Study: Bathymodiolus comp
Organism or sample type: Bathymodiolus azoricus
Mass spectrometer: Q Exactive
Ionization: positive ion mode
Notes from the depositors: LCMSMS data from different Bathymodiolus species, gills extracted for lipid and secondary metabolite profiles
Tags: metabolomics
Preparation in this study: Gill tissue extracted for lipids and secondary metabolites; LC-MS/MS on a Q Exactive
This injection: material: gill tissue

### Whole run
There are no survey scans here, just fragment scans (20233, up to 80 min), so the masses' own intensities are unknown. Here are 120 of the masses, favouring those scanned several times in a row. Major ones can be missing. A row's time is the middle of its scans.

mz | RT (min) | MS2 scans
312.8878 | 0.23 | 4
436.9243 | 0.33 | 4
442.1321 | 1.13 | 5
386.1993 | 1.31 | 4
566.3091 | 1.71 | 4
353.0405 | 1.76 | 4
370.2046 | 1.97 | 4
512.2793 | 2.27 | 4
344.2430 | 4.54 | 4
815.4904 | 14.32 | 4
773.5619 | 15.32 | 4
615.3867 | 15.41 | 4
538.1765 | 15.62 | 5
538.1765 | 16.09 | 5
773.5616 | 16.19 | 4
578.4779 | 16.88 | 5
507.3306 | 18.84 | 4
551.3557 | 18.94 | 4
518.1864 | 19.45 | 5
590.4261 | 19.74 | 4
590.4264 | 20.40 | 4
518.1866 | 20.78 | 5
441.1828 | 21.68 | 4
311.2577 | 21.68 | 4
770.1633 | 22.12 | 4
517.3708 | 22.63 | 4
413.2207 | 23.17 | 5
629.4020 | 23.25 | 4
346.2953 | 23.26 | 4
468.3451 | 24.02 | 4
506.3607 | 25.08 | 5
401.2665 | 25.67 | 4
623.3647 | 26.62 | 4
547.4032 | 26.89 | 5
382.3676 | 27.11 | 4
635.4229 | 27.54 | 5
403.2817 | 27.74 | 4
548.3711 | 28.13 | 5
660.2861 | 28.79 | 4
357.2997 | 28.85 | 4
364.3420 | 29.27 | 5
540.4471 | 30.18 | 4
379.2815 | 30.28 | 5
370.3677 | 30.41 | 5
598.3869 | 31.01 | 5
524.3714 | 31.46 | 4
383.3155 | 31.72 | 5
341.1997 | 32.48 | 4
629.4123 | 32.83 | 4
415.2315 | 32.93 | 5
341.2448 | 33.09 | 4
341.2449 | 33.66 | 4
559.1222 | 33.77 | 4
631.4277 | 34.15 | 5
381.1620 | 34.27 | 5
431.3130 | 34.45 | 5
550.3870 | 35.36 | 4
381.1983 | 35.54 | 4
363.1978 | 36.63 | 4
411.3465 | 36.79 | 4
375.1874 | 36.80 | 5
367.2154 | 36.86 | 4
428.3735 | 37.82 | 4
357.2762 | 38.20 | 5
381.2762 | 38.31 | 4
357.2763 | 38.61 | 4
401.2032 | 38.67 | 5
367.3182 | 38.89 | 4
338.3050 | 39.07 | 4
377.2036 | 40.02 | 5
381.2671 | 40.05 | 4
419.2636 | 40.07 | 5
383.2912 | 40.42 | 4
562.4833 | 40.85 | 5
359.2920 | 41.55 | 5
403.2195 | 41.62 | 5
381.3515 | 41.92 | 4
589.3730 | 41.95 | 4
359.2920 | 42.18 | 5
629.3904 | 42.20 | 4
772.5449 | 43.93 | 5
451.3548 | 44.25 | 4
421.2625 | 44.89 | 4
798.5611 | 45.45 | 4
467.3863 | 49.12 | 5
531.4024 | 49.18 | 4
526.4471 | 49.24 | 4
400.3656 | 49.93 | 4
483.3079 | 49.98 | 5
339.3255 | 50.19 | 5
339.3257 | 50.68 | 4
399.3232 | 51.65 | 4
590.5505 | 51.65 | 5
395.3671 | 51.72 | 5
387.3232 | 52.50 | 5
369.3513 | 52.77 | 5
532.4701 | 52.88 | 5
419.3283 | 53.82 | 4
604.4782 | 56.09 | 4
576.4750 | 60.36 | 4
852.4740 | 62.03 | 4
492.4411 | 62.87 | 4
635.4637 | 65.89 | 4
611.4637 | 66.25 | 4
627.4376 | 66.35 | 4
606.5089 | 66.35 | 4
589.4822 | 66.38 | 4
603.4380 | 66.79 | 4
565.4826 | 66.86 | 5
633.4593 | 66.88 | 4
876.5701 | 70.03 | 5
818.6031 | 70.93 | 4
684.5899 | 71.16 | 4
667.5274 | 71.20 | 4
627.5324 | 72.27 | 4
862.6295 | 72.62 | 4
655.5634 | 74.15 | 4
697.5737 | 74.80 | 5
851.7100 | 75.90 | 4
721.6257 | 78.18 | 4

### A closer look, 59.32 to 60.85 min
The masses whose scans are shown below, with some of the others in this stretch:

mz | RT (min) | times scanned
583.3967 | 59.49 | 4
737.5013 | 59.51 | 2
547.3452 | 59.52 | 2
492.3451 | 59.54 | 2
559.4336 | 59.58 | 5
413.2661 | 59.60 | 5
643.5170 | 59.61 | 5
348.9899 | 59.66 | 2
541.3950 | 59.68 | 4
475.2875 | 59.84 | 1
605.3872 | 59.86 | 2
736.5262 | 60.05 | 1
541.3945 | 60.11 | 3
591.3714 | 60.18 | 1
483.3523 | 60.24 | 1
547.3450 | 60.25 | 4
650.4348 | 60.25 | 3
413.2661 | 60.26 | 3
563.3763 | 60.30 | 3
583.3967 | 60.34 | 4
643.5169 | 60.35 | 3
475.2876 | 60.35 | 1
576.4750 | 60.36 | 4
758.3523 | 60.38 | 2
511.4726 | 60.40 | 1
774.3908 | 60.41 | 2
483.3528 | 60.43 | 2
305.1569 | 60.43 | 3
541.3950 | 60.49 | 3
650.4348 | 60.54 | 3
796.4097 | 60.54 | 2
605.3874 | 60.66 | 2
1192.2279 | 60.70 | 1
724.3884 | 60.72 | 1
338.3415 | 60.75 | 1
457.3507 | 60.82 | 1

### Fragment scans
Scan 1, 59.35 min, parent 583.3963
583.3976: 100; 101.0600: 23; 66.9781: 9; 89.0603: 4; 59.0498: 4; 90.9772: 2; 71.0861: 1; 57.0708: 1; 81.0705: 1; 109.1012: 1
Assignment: Low-mass fragments fit 101.0600 C5H9O2+, 89.0603 C4H9O2+, 71.0861 C5H11+, 59.0498 C3H7O+. Commonly read as 89.0603 (polyethylene glycol unit), though other structures fit.

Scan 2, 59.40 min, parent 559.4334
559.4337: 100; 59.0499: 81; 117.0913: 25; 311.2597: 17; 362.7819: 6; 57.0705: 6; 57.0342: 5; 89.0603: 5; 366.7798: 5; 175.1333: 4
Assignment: Best ion formula, uncertain: C33H60NaO5+.
Peak assignments:
- 57.0342 = C3H5O+
- 57.0705 = C4H9+
- 59.0499 = C3H7O+
- 117.0913 = C6H13O2+
- 175.1333 = C9H19O3+
- 311.2597 = C19H35O3+
- 559.4337 = C33H60NaO5+ precursor

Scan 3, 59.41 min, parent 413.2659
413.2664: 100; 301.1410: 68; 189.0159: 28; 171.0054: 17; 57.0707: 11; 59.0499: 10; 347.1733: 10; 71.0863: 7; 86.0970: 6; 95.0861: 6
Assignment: Likely formula C24H38O4 ([M+Na]+, ion C24H38NaO4+). Confidence 0.89. Likely class: Benzene and substituted derivatives.
Peak assignments:
- 57.0707 = C4H9+
- 59.0499 = C3H7O+
- 71.0863 = C5H11+
- 95.0861 = C7H11+
- 189.0159 = C8H6NaO4+
- 301.1410 = C16H22NaO4+
- 413.2664 = C24H38NaO4+ precursor

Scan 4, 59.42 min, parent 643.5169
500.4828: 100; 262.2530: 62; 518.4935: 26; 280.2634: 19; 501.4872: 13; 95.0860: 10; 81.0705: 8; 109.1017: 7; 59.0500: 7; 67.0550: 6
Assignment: Tentatively CCCCCCCCCC=CCCC=CC(O)C(COP(=O)(O)CCN)NC(=O)CCCCCCCCCCCCCCC or a related isomer (C36H71N2O5P, [M+H]+). Confidence 0.52. Likely class: Sphingolipids.
Peak assignments:
- 59.0500 = C3H7O+
- 67.0550 = C5H7+
- 81.0705 = C6H9+
- 95.0860 = C7H11+
- 109.1017 = C8H13+
- 262.2530 = C18H32N+
- 280.2634 = C18H34NO+
- 500.4828 = C34H62NO+
- 518.4935 = C34H64NO2+
Candidates for C36H71N2O5P [M+H]+, with the chance of each:
- CCCCCCCCCC=CCCC=CC(O)C(COP(=O)(O)CCN)NC(=O)CCCCCCCCCCCCCCC 28%
- something else 72%

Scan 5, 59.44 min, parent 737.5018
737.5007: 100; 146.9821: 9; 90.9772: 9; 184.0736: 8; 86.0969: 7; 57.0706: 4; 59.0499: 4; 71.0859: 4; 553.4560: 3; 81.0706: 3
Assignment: Low-mass fragments fit 86.0969 C5H12N+, 81.0706 C6H9+, 71.0859 C5H11+, 57.0706 C4H9+.

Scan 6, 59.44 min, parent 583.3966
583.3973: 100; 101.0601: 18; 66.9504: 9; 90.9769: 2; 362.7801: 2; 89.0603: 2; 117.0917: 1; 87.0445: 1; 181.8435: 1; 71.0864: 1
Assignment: Low-mass fragments fit 117.0917 C6H13O2+, 101.0601 C5H9O2+, 89.0603 C4H9O2+, 87.0445 C4H7O2+.

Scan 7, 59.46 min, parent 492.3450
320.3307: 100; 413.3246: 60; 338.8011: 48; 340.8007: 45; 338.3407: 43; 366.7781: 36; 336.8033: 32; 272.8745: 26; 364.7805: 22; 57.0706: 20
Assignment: Low-mass fragments fit 57.0706 C4H9+.

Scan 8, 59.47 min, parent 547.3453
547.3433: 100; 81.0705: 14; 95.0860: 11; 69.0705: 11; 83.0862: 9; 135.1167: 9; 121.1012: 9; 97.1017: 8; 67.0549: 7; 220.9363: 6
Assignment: Low-mass fragments fit 135.1167 C10H15+, 121.1012 C9H13+, 97.1017 C7H13+, 95.0860 C7H11+, 83.0862 C6H11+, 81.0705 C6H9+, 69.0705 C5H9+, 67.0549 C5H7+. Tentative formulas, best first: C32H51O5S+, score 0.24; C26H52NaO10+, score 0.11.

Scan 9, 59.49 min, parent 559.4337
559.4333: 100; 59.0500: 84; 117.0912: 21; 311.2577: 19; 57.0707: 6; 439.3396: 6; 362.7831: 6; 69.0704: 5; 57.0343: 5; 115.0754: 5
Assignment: Best ion formula, uncertain: C33H60NaO5+.
Peak assignments:
- 57.0343 = C3H5O+
- 57.0707 = C4H9+
- 59.0500 = C3H7O+
- 69.0704 = C5H9+
- 115.0754 = C6H11O2+
- 117.0912 = C6H13O2+
- 311.2577 = C17H36NaO3+
- 439.3396 = C24H48NaO5+
- 559.4333 = C33H60NaO5+ precursor

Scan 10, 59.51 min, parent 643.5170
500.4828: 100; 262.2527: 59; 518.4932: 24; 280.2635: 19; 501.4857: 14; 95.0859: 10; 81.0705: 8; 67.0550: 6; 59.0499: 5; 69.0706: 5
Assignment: Tentatively CCCCCCCCCC=CCCC=CC(O)C(COP(=O)(O)CCN)NC(=O)CCCCCCCCCCCCCCC or a related isomer (C36H71N2O5P, [M+H]+). Confidence 0.52. Likely class: Sphingolipids.
Peak assignments:
- 59.0499 = C3H7O+
- 67.0550 = C5H7+
- 69.0706 = C5H9+
- 81.0705 = C6H9+
- 95.0859 = C7H11+
- 262.2527 = C18H32N+
- 280.2635 = C18H34NO+
- 500.4828 = C34H62NO+
- 518.4932 = C34H64NO2+
Candidates for C36H71N2O5P [M+H]+, with the chance of each:
- CCCCCCCCCC=CCCC=CC(O)C(COP(=O)(O)CCN)NC(=O)CCCCCCCCCCCCCCC 28%
- something else 72%

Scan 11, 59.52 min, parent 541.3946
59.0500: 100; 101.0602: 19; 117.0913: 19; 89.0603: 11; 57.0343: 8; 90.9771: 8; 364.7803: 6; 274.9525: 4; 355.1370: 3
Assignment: Likely PPG (9), CC(O)COC(C)COC(C)COC(C)COC(C)COC(C)COC(C)COC(C)COC(C)CO or a close isomer (C27H56O10, [M+H]+). Confidence 0.80. Likely class: Organooxygen compounds.
Peak assignments:
- 57.0343 = C3H5O+
- 59.0500 = C3H7O+
- 89.0603 = C4H9O2+
- 101.0602 = C5H9O2+
- 117.0913 = C6H13O2+
Candidates for C27H56O10 [M+H]+, with the chance of each:
- PPG (9), CC(O)COC(C)COC(C)COC(C)COC(C)COC(C)COC(C)COC(C)COC(C)CO 36%
- something else 64%

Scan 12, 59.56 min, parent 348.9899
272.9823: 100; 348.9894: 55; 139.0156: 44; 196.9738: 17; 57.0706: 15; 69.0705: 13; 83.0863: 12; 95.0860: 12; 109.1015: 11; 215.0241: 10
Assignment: Likely Tris(1-chloro-2-propyl)phosphate, CC(CCl)OP(=O)(OC(C)CCl)OC(C)CCl or a close isomer (C9H18Cl3O4P, [M+Na]+). Confidence 0.77. Likely class: Organic phosphoric acids and derivatives.
Peak assignments:
- 57.0706 = C4H9+
- 69.0705 = C5H9+
- 83.0863 = C6H11+
- 95.0860 = C7H11+
- 109.1015 = C8H13+
- 196.9738 = C3H8ClNaO4P+
- 348.9894 = C9H18Cl3NaO4P+ precursor
Candidates for C9H18Cl3O4P [M+Na]+, with the chance of each:
- Tris(1-chloro-2-propyl)phosphate, CC(CCl)OP(=O)(OC(C)CCl)OC(C)CCl 30%
- Tris(3-chloropropyl) phosphate, O=P(OCCCCl)(OCCCCl)OCCCCl 5%
- bis(1-chloropropan-2-yl) 2-chloropropyl phosphate, CC(Cl)COP(=O)(OC(C)CCl)OC(C)CCl 4%
- Tris(2-chloropropyl) phosphate, CC(Cl)COP(=O)(OCC(C)Cl)OCC(C)Cl 3%
- something else 58%

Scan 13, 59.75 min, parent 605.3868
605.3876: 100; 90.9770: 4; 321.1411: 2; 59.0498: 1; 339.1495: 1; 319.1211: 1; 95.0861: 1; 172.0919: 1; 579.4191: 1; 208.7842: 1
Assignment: Low-mass fragments fit 95.0861 C7H11+, 59.0498 C3H7O+.

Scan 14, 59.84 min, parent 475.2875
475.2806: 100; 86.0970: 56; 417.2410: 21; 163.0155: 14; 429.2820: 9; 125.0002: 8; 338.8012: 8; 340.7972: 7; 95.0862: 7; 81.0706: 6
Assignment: Low-mass fragments fit 95.0862 C7H11+, 86.0970 C5H12N+, 81.0706 C6H9+.

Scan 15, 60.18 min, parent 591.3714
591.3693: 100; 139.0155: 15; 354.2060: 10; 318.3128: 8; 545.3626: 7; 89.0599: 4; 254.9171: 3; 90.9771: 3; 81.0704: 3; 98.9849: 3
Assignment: Low-mass fragments fit 89.0599 C4H9O2+, 81.0704 C6H9+. Commonly read as 89.0599 (polyethylene glycol unit), though other structures fit.

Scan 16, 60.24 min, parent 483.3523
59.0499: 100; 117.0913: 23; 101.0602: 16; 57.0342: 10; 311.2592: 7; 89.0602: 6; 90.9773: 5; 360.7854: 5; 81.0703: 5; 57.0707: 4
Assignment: Likely PPG (8), CC(O)COC(C)COC(C)COC(C)COC(C)COC(C)COC(C)COC(C)CO or a close isomer (C24H50O9, [M+H]+). Confidence 0.80. Likely class: Organooxygen compounds.
Peak assignments:
- 57.0342 = C3H5O+
- 57.0707 = C4H9+
- 59.0499 = C3H7O+
- 81.0703 = C6H9+
- 89.0602 = C4H9O2+
- 101.0602 = C5H9O2+
- 117.0913 = C6H13O2+
Candidates for C24H50O9 [M+H]+, with the chance of each:
- PPG (8), CC(O)COC(C)COC(C)COC(C)COC(C)COC(C)COC(C)COC(C)CO 21%
- CC(O)COC(C)COC(C)COC(C)COCC(C)OCC(C)OCC(C)OCC(C)O 13%
- something else 66%

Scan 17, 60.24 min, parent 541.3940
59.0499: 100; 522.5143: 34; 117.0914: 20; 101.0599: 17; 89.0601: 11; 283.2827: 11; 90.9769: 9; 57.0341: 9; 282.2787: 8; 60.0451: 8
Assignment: Likely PPG (9), CC(O)COC(C)COC(C)COC(C)COC(C)COC(C)COC(C)COC(C)COC(C)CO or a close isomer (C27H56O10, [M+H]+). Confidence 0.78. Likely class: Organooxygen compounds.
Peak assignments:
- 57.0341 = C3H5O+
- 59.0499 = C3H7O+
- 89.0601 = C4H9O2+
- 101.0599 = C5H9O2+
- 117.0914 = C6H13O2+
Candidates for C27H56O10 [M+H]+, with the chance of each:
- PPG (9), CC(O)COC(C)COC(C)COC(C)COC(C)COC(C)COC(C)COC(C)COC(C)CO 37%
- something else 63%

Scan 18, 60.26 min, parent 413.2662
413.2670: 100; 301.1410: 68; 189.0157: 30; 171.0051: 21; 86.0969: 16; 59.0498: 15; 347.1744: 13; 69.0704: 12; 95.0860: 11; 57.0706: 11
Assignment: Low-mass fragments fit 95.0860 C7H11+, 86.0969 C5H12N+, 69.0704 C5H9+, 59.0498 C3H7O+, 57.0706 C4H9+.

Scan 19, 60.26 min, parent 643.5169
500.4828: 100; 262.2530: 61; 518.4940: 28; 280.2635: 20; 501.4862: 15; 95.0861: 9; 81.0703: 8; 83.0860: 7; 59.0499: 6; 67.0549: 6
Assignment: Tentatively CCCCCCCCCC=CCCC=CC(O)C(COP(=O)(O)CCN)NC(=O)CCCCCCCCCCCCCCC or a related isomer (C36H71N2O5P, [M+H]+). Confidence 0.52.
Peak assignments:
- 59.0499 = C3H7O+
- 67.0549 = C5H7+
- 81.0703 = C6H9+
- 83.0860 = C6H11+
- 95.0861 = C7H11+
- 262.2530 = C18H32N+
- 280.2635 = C18H34NO+
- 500.4828 = C34H62NO+
- 518.4940 = C34H64NO2+
Candidates for C36H71N2O5P [M+H]+, with the chance of each:
- CCCCCCCCCC=CCCC=CC(O)C(COP(=O)(O)CCN)NC(=O)CCCCCCCCCCCCCCC 28%
- something else 72%

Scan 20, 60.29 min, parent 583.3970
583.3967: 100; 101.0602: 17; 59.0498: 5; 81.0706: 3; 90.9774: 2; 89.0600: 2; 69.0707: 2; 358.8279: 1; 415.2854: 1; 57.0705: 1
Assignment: Low-mass fragments fit 101.0602 C5H9O2+, 89.0600 C4H9O2+, 81.0706 C6H9+, 69.0707 C5H9+, 59.0498 C3H7O+, 57.0705 C4H9+. Tentative formulas, best first: C36H55O6+, score 0.16; C34H56NaO6+, score 0.09.

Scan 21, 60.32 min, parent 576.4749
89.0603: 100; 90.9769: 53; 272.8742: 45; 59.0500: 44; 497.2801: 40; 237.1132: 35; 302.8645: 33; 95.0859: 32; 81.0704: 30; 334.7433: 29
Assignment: Probably Cer 34:1;O2, C34H67NO3, as [M+K]+. Another ion of the same compound would help confirm this. Confidence 0.89.
Peak assignments:
- 59.0500 = C3H7O+
- 81.0704 = C6H9+
- 95.0859 = C7H11+

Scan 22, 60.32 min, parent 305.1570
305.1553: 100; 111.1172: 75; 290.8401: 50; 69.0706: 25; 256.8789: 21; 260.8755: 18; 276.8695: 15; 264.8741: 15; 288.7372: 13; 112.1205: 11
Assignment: Low-mass fragments fit 111.1172 C8H15+, 69.0706 C5H9+.

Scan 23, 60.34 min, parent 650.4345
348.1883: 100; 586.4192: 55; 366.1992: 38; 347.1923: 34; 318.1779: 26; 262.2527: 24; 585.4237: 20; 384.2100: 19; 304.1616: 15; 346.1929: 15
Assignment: Precursor loses CH2O2 + H2O to 586.4192.

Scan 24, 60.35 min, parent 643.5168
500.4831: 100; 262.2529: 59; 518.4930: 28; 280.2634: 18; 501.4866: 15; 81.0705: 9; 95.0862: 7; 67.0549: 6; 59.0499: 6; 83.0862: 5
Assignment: Tentatively CCCCCCCCCC=CCCC=CC(O)C(COP(=O)(O)CCN)NC(=O)CCCCCCCCCCCCCCC or a related isomer (C36H71N2O5P, [M+H]+). Confidence 0.52. Likely class: Sphingolipids.
Peak assignments:
- 59.0499 = C3H7O+
- 67.0549 = C5H7+
- 81.0705 = C6H9+
- 83.0862 = C6H11+
- 95.0862 = C7H11+
- 262.2529 = C18H32N+
- 280.2634 = C18H34NO+
- 500.4831 = C34H62NO+
- 518.4930 = C34H64NO2+
Candidates for C36H71N2O5P [M+H]+, with the chance of each:
- CCCCCCCCCC=CCCC=CC(O)C(COP(=O)(O)CCN)NC(=O)CCCCCCCCCCCCCCC 28%
- something else 72%

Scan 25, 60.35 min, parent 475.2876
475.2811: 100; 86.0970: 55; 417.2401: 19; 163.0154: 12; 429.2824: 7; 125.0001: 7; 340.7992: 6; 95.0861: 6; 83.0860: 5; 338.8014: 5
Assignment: Precursor loses CH2O2 to 429.2824. Low-mass fragments fit 95.0861 C7H11+, 86.0970 C5H12N+, 83.0860 C6H11+.

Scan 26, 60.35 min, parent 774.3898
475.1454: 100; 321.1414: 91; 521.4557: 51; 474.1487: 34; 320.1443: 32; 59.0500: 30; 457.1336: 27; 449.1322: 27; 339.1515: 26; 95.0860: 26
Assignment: Low-mass fragments fit 95.0860 C7H11+.

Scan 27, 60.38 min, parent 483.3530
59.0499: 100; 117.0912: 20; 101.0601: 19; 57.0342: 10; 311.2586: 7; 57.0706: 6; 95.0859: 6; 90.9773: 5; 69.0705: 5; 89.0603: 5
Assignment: Likely PPG (8), CC(O)COC(C)COC(C)COC(C)COC(C)COC(C)COC(C)COC(C)CO or a close isomer (C24H50O9, [M+H]+). Confidence 0.80. Likely class: Organooxygen compounds.
Peak assignments:
- 57.0342 = C3H5O+
- 57.0706 = C4H9+
- 59.0499 = C3H7O+
- 69.0705 = C5H9+
- 89.0603 = C4H9O2+
- 95.0859 = C7H11+
- 101.0601 = C5H9O2+
- 117.0912 = C6H13O2+
Candidates for C24H50O9 [M+H]+, with the chance of each:
- PPG (8), CC(O)COC(C)COC(C)COC(C)COC(C)COC(C)COC(C)COC(C)CO 21%
- CC(O)COC(C)COC(C)COC(C)COCC(C)OCC(C)OCC(C)OCC(C)O 13%
- something else 66%

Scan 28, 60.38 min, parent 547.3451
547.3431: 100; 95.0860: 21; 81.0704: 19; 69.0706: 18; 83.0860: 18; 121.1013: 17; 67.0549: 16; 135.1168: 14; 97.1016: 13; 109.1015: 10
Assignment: Low-mass fragments fit 135.1168 C10H15+, 121.1013 C9H13+, 109.1015 C8H13+, 97.1016 C7H13+, 95.0860 C7H11+, 83.0860 C6H11+, 81.0704 C6H9+, 69.0706 C5H9+, 67.0549 C5H7+.

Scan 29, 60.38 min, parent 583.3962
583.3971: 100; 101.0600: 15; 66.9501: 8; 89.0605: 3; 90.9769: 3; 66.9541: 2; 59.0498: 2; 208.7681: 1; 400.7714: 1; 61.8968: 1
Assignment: Low-mass fragments fit 101.0600 C5H9O2+, 89.0605 C4H9O2+, 59.0498 C3H7O+. Commonly read as 89.0605 (polyethylene glycol unit), though other structures fit.

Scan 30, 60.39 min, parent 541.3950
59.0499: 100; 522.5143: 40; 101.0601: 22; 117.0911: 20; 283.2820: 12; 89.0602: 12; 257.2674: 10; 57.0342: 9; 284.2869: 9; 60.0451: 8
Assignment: Likely PPG (9), CC(O)COC(C)COC(C)COC(C)COC(C)COC(C)COC(C)COC(C)COC(C)CO or a close isomer (C27H56O10, [M+H]+). Confidence 0.78. Likely class: Organooxygen compounds.
Peak assignments:
- 57.0342 = C3H5O+
- 59.0499 = C3H7O+
- 89.0602 = C4H9O2+
- 101.0601 = C5H9O2+
- 117.0911 = C6H13O2+
Candidates for C27H56O10 [M+H]+, with the chance of each:
- PPG (9), CC(O)COC(C)COC(C)COC(C)COC(C)COC(C)COC(C)COC(C)COC(C)CO 37%
- something else 63%

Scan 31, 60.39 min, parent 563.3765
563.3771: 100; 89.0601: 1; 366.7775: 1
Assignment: Likely PPG (9), CC(O)COC(C)COC(C)COC(C)COC(C)COC(C)COC(C)COC(C)COC(C)CO or a close isomer (C27H56O10, [M+Na]+). Another ion of the same compound would help confirm this. Confidence 0.73.
Peak assignments:
- 89.0601 = C4H9O2+
- 563.3771 = C27H56NaO10+ precursor

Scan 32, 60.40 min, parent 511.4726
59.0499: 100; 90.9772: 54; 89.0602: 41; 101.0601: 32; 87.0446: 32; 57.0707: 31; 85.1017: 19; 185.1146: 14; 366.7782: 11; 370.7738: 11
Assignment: Low-mass fragments fit 101.0601 C5H9O2+, 89.0602 C4H9O2+, 87.0446 C4H7O2+, 85.1017 C6H13+. Commonly read as 89.0602 (polyethylene glycol unit), though other structures fit.

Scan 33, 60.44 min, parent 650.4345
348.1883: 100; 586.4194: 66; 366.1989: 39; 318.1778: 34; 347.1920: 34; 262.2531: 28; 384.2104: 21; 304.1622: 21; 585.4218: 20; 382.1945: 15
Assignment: Precursor loses CH2O2 + H2O to 586.4194.

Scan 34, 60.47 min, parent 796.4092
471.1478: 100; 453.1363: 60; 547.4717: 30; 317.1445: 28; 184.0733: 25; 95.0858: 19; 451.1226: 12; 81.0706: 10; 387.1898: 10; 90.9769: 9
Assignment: Low-mass fragments fit 95.0858 C7H11+, 81.0706 C6H9+.

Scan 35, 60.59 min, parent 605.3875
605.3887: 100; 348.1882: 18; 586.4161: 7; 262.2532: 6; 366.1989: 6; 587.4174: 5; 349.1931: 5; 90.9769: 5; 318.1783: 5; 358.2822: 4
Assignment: Unknown.

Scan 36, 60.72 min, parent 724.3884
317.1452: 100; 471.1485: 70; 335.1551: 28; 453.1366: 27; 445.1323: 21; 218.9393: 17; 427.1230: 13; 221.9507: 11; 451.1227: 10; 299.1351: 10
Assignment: Tentative formulas, best first: C35H59NNaO13+, score 0.13.

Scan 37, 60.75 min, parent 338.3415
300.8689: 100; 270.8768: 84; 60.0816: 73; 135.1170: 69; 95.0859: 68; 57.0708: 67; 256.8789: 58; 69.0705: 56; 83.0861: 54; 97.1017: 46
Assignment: Ion formula C22H44NO+; adduct and structure open. Confidence 0.99.
Peak assignments:
- 57.0708 = C4H9+
- 60.0816 = C3H10N+
- 69.0705 = C5H9+
- 83.0861 = C6H11+
- 95.0859 = C7H11+
- 97.1017 = C7H13+
- 135.1170 = C10H15+

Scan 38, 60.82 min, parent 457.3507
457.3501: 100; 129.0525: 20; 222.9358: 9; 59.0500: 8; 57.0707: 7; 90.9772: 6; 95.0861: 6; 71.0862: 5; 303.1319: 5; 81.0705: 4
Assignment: Low-mass fragments fit 95.0861 C7H11+, 81.0705 C6H9+, 71.0862 C5H11+.

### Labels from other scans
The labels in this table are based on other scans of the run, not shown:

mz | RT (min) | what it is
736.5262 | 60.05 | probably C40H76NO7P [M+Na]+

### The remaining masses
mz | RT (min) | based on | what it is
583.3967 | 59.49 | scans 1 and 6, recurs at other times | unassigned (perhaps background, or a peak's tail)
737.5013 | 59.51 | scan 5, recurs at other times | unassigned (perhaps background, or a peak's tail)
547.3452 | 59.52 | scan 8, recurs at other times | unassigned (perhaps background, or a peak's tail)
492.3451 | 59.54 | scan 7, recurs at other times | unassigned (perhaps background, or a peak's tail)
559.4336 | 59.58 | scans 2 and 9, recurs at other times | tentatively C33H60NaO5+ (perhaps background, or a peak's tail)
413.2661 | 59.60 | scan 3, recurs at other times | probably C24H38O4 [M+Na]+ (perhaps background, or a peak's tail)
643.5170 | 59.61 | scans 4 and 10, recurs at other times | tentatively CCCCCCCCCC=CCCC=CC(O)C(COP(=O)(O)CCN)NC(=O)CCCCCCCCCCCCCCC or an isomer, C36H71N2O5P [M+H]+ (perhaps background, or a peak's tail)
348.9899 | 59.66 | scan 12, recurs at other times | likely Tris(1-chloro-2-propyl)phosphate or an isomer, C9H18Cl3O4P [M+Na]+, usually a lab contaminant (perhaps background, or a peak's tail)
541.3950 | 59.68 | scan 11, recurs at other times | likely PPG (9) or an isomer, C27H56O10 [M+H]+, usually a lab contaminant (perhaps background, or a peak's tail)
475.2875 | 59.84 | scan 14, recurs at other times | unassigned (perhaps background, or a peak's tail)
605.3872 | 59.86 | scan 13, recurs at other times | unassigned (perhaps background, or a peak's tail)
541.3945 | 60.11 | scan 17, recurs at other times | likely PPG (9) or an isomer, C27H56O10 [M+H]+, usually a lab contaminant (perhaps background, or a peak's tail)
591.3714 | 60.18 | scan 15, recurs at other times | unassigned (perhaps background, or a peak's tail)
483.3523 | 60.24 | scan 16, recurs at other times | likely PPG (8) or an isomer, C24H50O9 [M+H]+, usually a lab contaminant (perhaps background, or a peak's tail)
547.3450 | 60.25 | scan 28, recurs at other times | unassigned (perhaps background, or a peak's tail)
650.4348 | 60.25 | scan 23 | unassigned
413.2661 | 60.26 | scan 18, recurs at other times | unassigned (perhaps background, or a peak's tail)
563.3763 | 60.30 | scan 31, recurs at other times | likely PPG (9) or an isomer, C27H56O10 [M+Na]+, usually a lab contaminant (perhaps background, or a peak's tail)
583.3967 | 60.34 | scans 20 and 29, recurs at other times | unassigned (perhaps background, or a peak's tail)
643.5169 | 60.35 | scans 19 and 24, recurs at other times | tentatively CCCCCCCCCC=CCCC=CC(O)C(COP(=O)(O)CCN)NC(=O)CCCCCCCCCCCCCCC or an isomer, C36H71N2O5P [M+H]+ (perhaps background, or a peak's tail)
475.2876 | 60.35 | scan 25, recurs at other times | unassigned (perhaps background, or a peak's tail)
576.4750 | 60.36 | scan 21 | likely Cer 34:1;O2, C34H67NO3 [M+K]+
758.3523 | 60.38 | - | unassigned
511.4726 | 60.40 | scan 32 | unassigned
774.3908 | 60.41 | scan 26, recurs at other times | unassigned (perhaps background, or a peak's tail)
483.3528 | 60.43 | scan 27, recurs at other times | likely PPG (8) or an isomer, C24H50O9 [M+H]+, usually a lab contaminant (perhaps background, or a peak's tail)
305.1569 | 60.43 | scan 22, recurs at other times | unassigned (perhaps background, or a peak's tail)
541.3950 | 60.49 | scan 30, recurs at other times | likely PPG (9) or an isomer, C27H56O10 [M+H]+, usually a lab contaminant (perhaps background, or a peak's tail)
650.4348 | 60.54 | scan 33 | unassigned
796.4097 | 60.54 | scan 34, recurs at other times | unassigned (perhaps background, or a peak's tail)
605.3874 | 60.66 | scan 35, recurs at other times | unassigned (perhaps background, or a peak's tail)
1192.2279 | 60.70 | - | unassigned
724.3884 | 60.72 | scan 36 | unassigned
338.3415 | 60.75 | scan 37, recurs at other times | C22H44NO+ (perhaps background, or a peak's tail)
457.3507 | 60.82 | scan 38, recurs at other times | unassigned (perhaps background, or a peak's tail)